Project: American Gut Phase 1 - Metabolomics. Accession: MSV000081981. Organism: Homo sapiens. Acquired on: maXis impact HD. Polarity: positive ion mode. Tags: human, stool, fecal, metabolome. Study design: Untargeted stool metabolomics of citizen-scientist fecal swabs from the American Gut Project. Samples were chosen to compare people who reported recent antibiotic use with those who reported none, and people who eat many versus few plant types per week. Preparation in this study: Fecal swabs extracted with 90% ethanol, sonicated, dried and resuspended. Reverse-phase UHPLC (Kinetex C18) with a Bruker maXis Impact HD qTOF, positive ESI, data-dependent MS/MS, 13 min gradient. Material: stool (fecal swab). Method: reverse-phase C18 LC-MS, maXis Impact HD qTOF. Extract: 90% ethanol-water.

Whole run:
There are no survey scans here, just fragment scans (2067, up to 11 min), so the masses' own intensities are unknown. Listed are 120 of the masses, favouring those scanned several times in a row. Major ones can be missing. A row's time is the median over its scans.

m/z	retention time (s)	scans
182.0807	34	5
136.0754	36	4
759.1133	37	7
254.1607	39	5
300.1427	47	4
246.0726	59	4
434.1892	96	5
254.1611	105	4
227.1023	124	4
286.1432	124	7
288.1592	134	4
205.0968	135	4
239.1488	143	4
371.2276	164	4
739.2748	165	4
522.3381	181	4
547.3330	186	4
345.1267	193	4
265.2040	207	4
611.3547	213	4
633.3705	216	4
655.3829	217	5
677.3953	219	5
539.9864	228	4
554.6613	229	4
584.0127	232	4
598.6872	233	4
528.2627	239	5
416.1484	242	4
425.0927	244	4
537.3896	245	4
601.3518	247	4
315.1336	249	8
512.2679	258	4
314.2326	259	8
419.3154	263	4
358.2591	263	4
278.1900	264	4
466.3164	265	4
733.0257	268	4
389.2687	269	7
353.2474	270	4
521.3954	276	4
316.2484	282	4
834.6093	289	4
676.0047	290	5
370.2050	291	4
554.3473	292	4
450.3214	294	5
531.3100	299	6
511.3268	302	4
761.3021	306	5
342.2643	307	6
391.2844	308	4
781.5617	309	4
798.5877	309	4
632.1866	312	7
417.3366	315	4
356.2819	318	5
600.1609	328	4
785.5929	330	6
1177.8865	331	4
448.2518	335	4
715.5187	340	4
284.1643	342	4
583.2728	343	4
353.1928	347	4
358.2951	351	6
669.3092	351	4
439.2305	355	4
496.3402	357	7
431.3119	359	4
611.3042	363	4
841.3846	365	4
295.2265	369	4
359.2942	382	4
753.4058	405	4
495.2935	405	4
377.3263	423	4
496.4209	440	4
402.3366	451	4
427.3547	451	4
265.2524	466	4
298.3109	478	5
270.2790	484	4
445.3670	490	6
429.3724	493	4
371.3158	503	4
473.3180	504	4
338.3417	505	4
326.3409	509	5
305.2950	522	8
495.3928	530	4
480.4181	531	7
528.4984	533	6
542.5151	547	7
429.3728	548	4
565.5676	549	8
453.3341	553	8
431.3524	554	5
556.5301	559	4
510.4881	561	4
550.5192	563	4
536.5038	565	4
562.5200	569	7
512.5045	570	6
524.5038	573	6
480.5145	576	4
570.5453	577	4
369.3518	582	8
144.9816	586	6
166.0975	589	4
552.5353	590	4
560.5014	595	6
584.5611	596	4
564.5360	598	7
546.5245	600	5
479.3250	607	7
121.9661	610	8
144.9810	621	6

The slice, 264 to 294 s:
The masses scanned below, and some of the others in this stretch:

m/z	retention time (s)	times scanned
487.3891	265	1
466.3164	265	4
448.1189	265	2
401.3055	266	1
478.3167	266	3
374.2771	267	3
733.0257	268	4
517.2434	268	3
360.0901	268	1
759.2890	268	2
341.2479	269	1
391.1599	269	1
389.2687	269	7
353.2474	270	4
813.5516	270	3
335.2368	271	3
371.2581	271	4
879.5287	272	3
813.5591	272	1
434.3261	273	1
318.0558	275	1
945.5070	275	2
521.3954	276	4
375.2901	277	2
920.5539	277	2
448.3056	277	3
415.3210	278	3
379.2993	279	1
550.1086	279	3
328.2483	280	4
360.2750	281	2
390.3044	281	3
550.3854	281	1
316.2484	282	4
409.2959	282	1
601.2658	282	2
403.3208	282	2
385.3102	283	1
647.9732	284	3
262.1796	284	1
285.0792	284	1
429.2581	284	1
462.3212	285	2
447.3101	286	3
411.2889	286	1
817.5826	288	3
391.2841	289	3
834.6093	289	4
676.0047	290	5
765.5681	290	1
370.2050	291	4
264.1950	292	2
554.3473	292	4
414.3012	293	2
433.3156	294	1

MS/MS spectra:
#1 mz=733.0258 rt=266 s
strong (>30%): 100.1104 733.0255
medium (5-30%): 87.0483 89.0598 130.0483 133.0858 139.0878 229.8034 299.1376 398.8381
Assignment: By mass alone: 133.0858 C6H13O3+, 89.0598 C4H9O2+. No confident formula. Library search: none.

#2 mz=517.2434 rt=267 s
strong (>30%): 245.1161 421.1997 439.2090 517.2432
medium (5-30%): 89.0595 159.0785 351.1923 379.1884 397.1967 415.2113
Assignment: C28H37O9+; most likely C28H36O9 as [M+H]+. No structure assigned.

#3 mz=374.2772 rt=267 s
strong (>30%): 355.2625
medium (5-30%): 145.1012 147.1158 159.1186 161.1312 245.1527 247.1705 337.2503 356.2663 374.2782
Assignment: By mass alone: 147.1158 C11H15+, 145.1012 C11H13+. No confident formula. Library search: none.

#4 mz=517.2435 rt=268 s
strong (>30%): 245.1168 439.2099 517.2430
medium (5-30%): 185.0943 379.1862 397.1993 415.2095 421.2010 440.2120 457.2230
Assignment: C28H37O9+; most likely C28H36O9 as [M+H]+. No structure assigned.

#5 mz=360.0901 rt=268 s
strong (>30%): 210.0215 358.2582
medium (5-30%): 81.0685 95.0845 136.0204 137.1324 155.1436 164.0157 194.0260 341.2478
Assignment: Ion formula C18H18NO5S+; adduct and structure open. A better scan would help confirm this.

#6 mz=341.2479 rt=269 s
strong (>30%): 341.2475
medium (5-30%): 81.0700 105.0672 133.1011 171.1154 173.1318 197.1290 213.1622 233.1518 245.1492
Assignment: Best ion formula, uncertain: C23H33O2+.

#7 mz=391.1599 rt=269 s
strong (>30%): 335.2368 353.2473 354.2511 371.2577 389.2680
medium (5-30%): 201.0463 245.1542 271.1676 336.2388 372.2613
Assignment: No confident formula. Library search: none.

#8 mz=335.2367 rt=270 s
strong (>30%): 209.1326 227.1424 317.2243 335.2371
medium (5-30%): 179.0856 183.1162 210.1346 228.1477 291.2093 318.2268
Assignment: Ion formula C24H31O+; adduct and structure open.
Peak formulas, by exact mass:
179.0856 C14H11+
183.1162 C14H15+
209.1326 C16H17+
227.1424 C16H19O+
291.2093 C22H27+ loss of C2H4O
317.2243 C24H29+ loss of H2O
335.2371 precursor

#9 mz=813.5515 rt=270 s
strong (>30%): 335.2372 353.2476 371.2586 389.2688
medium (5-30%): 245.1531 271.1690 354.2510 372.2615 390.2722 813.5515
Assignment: Ion formula C48H77O10+; adduct and structure open.

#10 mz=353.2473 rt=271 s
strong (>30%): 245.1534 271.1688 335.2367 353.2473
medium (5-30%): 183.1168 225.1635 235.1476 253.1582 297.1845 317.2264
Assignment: Ion formula C24H33O2+; adduct and structure open. Likely class: Steroids and steroid derivatives. May be an in-source fragment.
Peak formulas, by exact mass:
183.1168 C14H15+
225.1635 C17H21+
235.1476 C18H19+
245.1534 C16H21O2+
253.1582 C18H21O+
271.1688 C18H23O2+ loss of C6H10
297.1845 C20H25O2+ loss of C4H8
317.2264 C24H29+ loss of 2 H2O
335.2367 C24H31O+ loss of H2O
353.2473 precursor

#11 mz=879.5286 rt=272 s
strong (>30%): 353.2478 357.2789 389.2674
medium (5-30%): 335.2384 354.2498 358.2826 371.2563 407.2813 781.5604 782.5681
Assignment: Best ion formula, uncertain: C48H79O12S+.

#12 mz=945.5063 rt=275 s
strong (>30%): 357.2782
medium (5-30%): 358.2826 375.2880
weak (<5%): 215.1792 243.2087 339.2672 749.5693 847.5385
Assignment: Ion formula C48H81O14S2+; adduct and structure open. Likely class: Steroids and steroid derivatives.
Peak formulas, by exact mass:
357.2782 C24H37O2+
375.2880 C24H39O3+
749.5693 C45H81O6S+
Chance of each structure for C24H40O7S [2M+H]+:
13% Ursodeoxycholic acid 3-sulfate, CC(CCC(=O)O)C1CCC2C3C(O)CC4CC(OS(=O)(=O)O)CCC4(C)C3CCC12C
12% CC(CCC(=O)O)C1CCC2C3CCC4CC(OS(=O)(=O)O)CCC4(C)C3CC(O)C12C
6% deoxycholic acid 12-sulfate, CC(CCC(=O)O)C1CCC2C3CCC4CC(O)CCC4(C)C3CC(OS(=O)(=O)O)C12C
4% Chenodeoxycholic acid sulfate, CC(CCC(=O)O)C1CCC2C3C(OS(=O)(=O)O)CC4CC(O)CCC4(C)C3CCC12C
65% something else

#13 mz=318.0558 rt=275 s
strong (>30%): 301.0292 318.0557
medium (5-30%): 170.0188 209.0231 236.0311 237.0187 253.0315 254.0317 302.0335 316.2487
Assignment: Mass differences fit NH3 to 301.0292. Formula candidates: C10H12N3O9+, score 0.46. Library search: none.

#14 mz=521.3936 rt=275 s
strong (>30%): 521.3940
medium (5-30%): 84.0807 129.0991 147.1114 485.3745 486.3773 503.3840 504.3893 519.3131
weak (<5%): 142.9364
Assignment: Ion formula C30H53N2O5+; adduct and structure open. A better scan would help confirm this.

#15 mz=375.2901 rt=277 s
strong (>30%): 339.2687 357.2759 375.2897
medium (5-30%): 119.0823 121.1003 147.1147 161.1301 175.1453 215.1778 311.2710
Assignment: Ion formula C24H39O3+; adduct and structure open.

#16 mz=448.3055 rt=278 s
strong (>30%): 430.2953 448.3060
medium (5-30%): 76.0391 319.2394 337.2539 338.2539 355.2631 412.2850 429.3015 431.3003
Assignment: Ion formula C26H42NO5+; adduct and structure open.

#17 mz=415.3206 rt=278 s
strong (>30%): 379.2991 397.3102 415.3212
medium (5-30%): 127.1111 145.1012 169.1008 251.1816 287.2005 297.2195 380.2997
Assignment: Ion formula C27H43O3+; adduct and structure open. Likely class: Steroids and steroid derivatives.
Peak formulas, by exact mass:
127.1111 C8H15O+
145.1012 C11H13+
169.1008 C13H13+
287.2005 C19H27O2+
297.2195 C21H29O+
379.2991 C27H39O+ loss of 2 H2O
415.3212 precursor
Chance of each structure:
7% Calcitetrol, C=C1C(=CC=C2CCCC3(C)C2CCC3C(C)CCC(O)C(C)(C)O)CC(O)CC1O as [M+H-H2O]+
3% delta7-Dafachronic acid, CC(CCCC(C)C1CCC2C3=CCC4CC(=O)CCC4(C)C3CCC21C)C(=O)O as [M+H]+
90% something else

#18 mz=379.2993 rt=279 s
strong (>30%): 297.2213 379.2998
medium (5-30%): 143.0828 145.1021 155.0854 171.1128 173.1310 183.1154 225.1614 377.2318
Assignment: Best ion formula, uncertain: C27H39O+. May be an in-source fragment.

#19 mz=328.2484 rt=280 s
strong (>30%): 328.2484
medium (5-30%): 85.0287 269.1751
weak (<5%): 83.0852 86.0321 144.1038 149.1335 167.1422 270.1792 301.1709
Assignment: Ion formula C18H34NO4+; adduct and structure open.
Peak formulas, by exact mass:
83.0852 C6H11+
85.0287 C4H5O2+
167.1422 C11H19O+
328.2484 precursor

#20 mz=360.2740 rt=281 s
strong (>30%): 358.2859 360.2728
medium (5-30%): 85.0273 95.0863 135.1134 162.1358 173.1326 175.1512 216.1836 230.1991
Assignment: No confident formula. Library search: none.

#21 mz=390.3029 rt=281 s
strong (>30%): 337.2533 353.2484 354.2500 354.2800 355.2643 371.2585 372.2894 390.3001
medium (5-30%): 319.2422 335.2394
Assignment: Mass differences fit H2O + NH3 to 355.2643, 2 H2O to 354.2800. No confident formula. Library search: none.

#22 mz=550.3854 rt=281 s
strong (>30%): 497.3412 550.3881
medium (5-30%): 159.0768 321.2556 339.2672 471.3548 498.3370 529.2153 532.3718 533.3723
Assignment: Mass differences fit H2O to 532.3718. No confident formula. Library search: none.

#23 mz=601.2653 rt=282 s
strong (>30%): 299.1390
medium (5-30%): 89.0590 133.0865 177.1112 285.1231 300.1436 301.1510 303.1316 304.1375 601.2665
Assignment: C33H37N4O7+; most likely C33H36N4O7 as [M+H]+. No structure assigned.

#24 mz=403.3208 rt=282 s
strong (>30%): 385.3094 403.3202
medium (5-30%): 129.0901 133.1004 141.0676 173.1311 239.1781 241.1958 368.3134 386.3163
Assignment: Ion formula C26H43O3+; adduct and structure open.
Peak formulas, by exact mass:
129.0901 C7H13O2+
133.1004 C10H13+
173.1311 C13H17+
385.3094 C26H41O2+ loss of H2O
386.3163 C26H42O2+•
403.3202 precursor

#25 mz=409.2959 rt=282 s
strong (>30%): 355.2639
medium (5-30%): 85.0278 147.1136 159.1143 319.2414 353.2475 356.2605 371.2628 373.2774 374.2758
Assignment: Best ion formula, uncertain: C24H41O5+.

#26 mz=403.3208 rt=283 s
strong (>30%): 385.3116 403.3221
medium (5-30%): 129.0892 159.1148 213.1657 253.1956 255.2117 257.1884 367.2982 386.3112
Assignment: Ion formula C26H43O3+; adduct and structure open. A better scan would help confirm this.

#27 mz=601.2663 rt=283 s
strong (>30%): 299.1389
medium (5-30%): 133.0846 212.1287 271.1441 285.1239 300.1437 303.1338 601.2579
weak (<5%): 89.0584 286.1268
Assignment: C33H37N4O7+; most likely C33H36N4O7 as [M+H]+. No structure assigned. Likely class: Tetrapyrroles and derivatives.
Peak formulas, by exact mass:
271.1441 C16H19N2O2+
285.1239 C19H15N3+•
299.1389 C17H19N2O3+
303.1338 C16H19N2O4+
601.2579 precursor

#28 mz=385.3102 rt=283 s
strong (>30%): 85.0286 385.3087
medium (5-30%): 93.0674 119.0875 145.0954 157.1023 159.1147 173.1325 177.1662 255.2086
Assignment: Best ion formula, uncertain: C26H41O2+.

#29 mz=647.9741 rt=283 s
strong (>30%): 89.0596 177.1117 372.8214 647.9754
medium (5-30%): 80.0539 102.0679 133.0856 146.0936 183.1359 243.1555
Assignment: Likely inorganic or metal-containing ion. A better scan would help confirm this.

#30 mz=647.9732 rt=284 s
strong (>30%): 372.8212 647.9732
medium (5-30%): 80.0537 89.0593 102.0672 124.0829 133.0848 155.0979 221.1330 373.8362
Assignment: Likely inorganic or metal-containing ion. A better scan would help confirm this.

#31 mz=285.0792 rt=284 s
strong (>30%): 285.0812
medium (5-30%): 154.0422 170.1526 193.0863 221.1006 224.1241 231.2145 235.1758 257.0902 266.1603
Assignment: No confident formula. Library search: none.

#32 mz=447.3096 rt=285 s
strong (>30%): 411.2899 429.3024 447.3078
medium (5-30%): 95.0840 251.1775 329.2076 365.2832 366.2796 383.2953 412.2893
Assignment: Ion formula C27H43O5+; adduct and structure open. A better scan would help confirm this.

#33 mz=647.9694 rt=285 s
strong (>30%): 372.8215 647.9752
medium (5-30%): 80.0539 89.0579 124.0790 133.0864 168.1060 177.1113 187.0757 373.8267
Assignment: No confident formula. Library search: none.

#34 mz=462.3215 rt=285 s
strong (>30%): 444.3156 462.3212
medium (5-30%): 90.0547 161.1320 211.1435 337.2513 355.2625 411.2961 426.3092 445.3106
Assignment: Best ion formula, uncertain: C27H44NO5+.

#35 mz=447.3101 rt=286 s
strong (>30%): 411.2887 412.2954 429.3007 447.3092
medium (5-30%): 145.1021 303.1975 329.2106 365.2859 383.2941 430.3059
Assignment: Ion formula C27H43O5+; adduct and structure open. A better scan would help confirm this.
Peak formulas, by exact mass:
329.2106 C21H29O3+
383.2941 C26H39O2+ loss of CH2O2 + H2O
411.2887 C27H39O3+ loss of 2 H2O
412.2954 C27H40O3+•
447.3092 precursor
Chance of each structure for C27H42O5 [M+H]+:
15% CC(CCC(=O)O)C1CCC2(C)C3C(=O)CC4C(C)(C)C(O)CCC4(C)C3C(=O)CC12C
85% something else

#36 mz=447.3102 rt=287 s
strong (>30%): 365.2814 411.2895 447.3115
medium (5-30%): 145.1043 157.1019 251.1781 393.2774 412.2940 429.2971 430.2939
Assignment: C27H43O5+; most likely C27H42O5 as [M+H]+. No structure assigned.

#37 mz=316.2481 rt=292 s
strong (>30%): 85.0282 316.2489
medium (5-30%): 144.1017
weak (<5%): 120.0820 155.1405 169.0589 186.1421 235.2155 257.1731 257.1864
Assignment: [M+H]+ of CAR 10:0, C17H33NO4 (rule-based lipid annotation).
Peak formulas, by exact mass:
85.0282 C4H5O2+
144.1017 C7H14NO2+
257.1731 C14H25O4+ loss of C3H9N
316.2489 precursor

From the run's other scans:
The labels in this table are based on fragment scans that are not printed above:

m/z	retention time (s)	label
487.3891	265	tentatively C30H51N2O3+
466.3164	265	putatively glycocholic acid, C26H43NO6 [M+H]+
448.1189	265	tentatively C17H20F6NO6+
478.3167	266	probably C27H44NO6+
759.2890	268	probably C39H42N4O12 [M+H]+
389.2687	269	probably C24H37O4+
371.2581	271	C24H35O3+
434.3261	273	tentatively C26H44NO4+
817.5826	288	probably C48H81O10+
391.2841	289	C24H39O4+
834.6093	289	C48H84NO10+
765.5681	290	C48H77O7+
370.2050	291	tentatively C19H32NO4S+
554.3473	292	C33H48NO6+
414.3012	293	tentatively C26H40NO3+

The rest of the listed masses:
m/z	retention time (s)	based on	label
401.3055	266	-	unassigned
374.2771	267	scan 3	unassigned
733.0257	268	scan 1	unassigned
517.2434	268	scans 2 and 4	probably C28H36O9 [M+H]+
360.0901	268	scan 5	probably C18H18NO5S+
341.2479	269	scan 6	tentatively C23H33O2+
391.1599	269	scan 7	unassigned
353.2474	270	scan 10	C24H33O2+
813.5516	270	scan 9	probably C48H77O10+
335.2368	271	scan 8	C24H31O+
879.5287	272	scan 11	tentatively C48H79O12S+
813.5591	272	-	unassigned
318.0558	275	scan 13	unassigned
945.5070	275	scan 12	C48H81O14S2+
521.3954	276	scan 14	probably C30H53N2O5+
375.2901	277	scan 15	probably C24H39O3+
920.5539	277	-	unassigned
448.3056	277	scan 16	probably C26H42NO5+
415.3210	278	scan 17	C27H43O3+
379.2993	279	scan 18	tentatively C27H39O+
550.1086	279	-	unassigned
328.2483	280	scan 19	C18H34NO4+
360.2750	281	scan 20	unassigned
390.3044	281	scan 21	unassigned
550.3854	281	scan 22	unassigned
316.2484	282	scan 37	CAR 10:0, C17H33NO4 [M+H]+
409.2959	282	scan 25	tentatively C24H41O5+
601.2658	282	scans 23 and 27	probably C33H36N4O7 [M+H]+
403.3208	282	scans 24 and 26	C26H43O3+
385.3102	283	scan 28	tentatively C26H41O2+
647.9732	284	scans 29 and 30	probably an inorganic or metal-containing ion
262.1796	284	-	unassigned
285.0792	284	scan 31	unassigned
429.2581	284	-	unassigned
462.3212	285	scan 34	tentatively C27H44NO5+
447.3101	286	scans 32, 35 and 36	probably C27H42O5 [M+H]+
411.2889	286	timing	probably [M+H-2H2O]+ of the molecule that gives 447.3101 (C27H42O5)
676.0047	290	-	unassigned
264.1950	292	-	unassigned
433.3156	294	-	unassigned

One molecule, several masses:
- At 286 s, 2 masses probably come from one molecule, C27H42O5: 447.3101 [M+H]+ and 411.2889 [M+H-2H2O]+.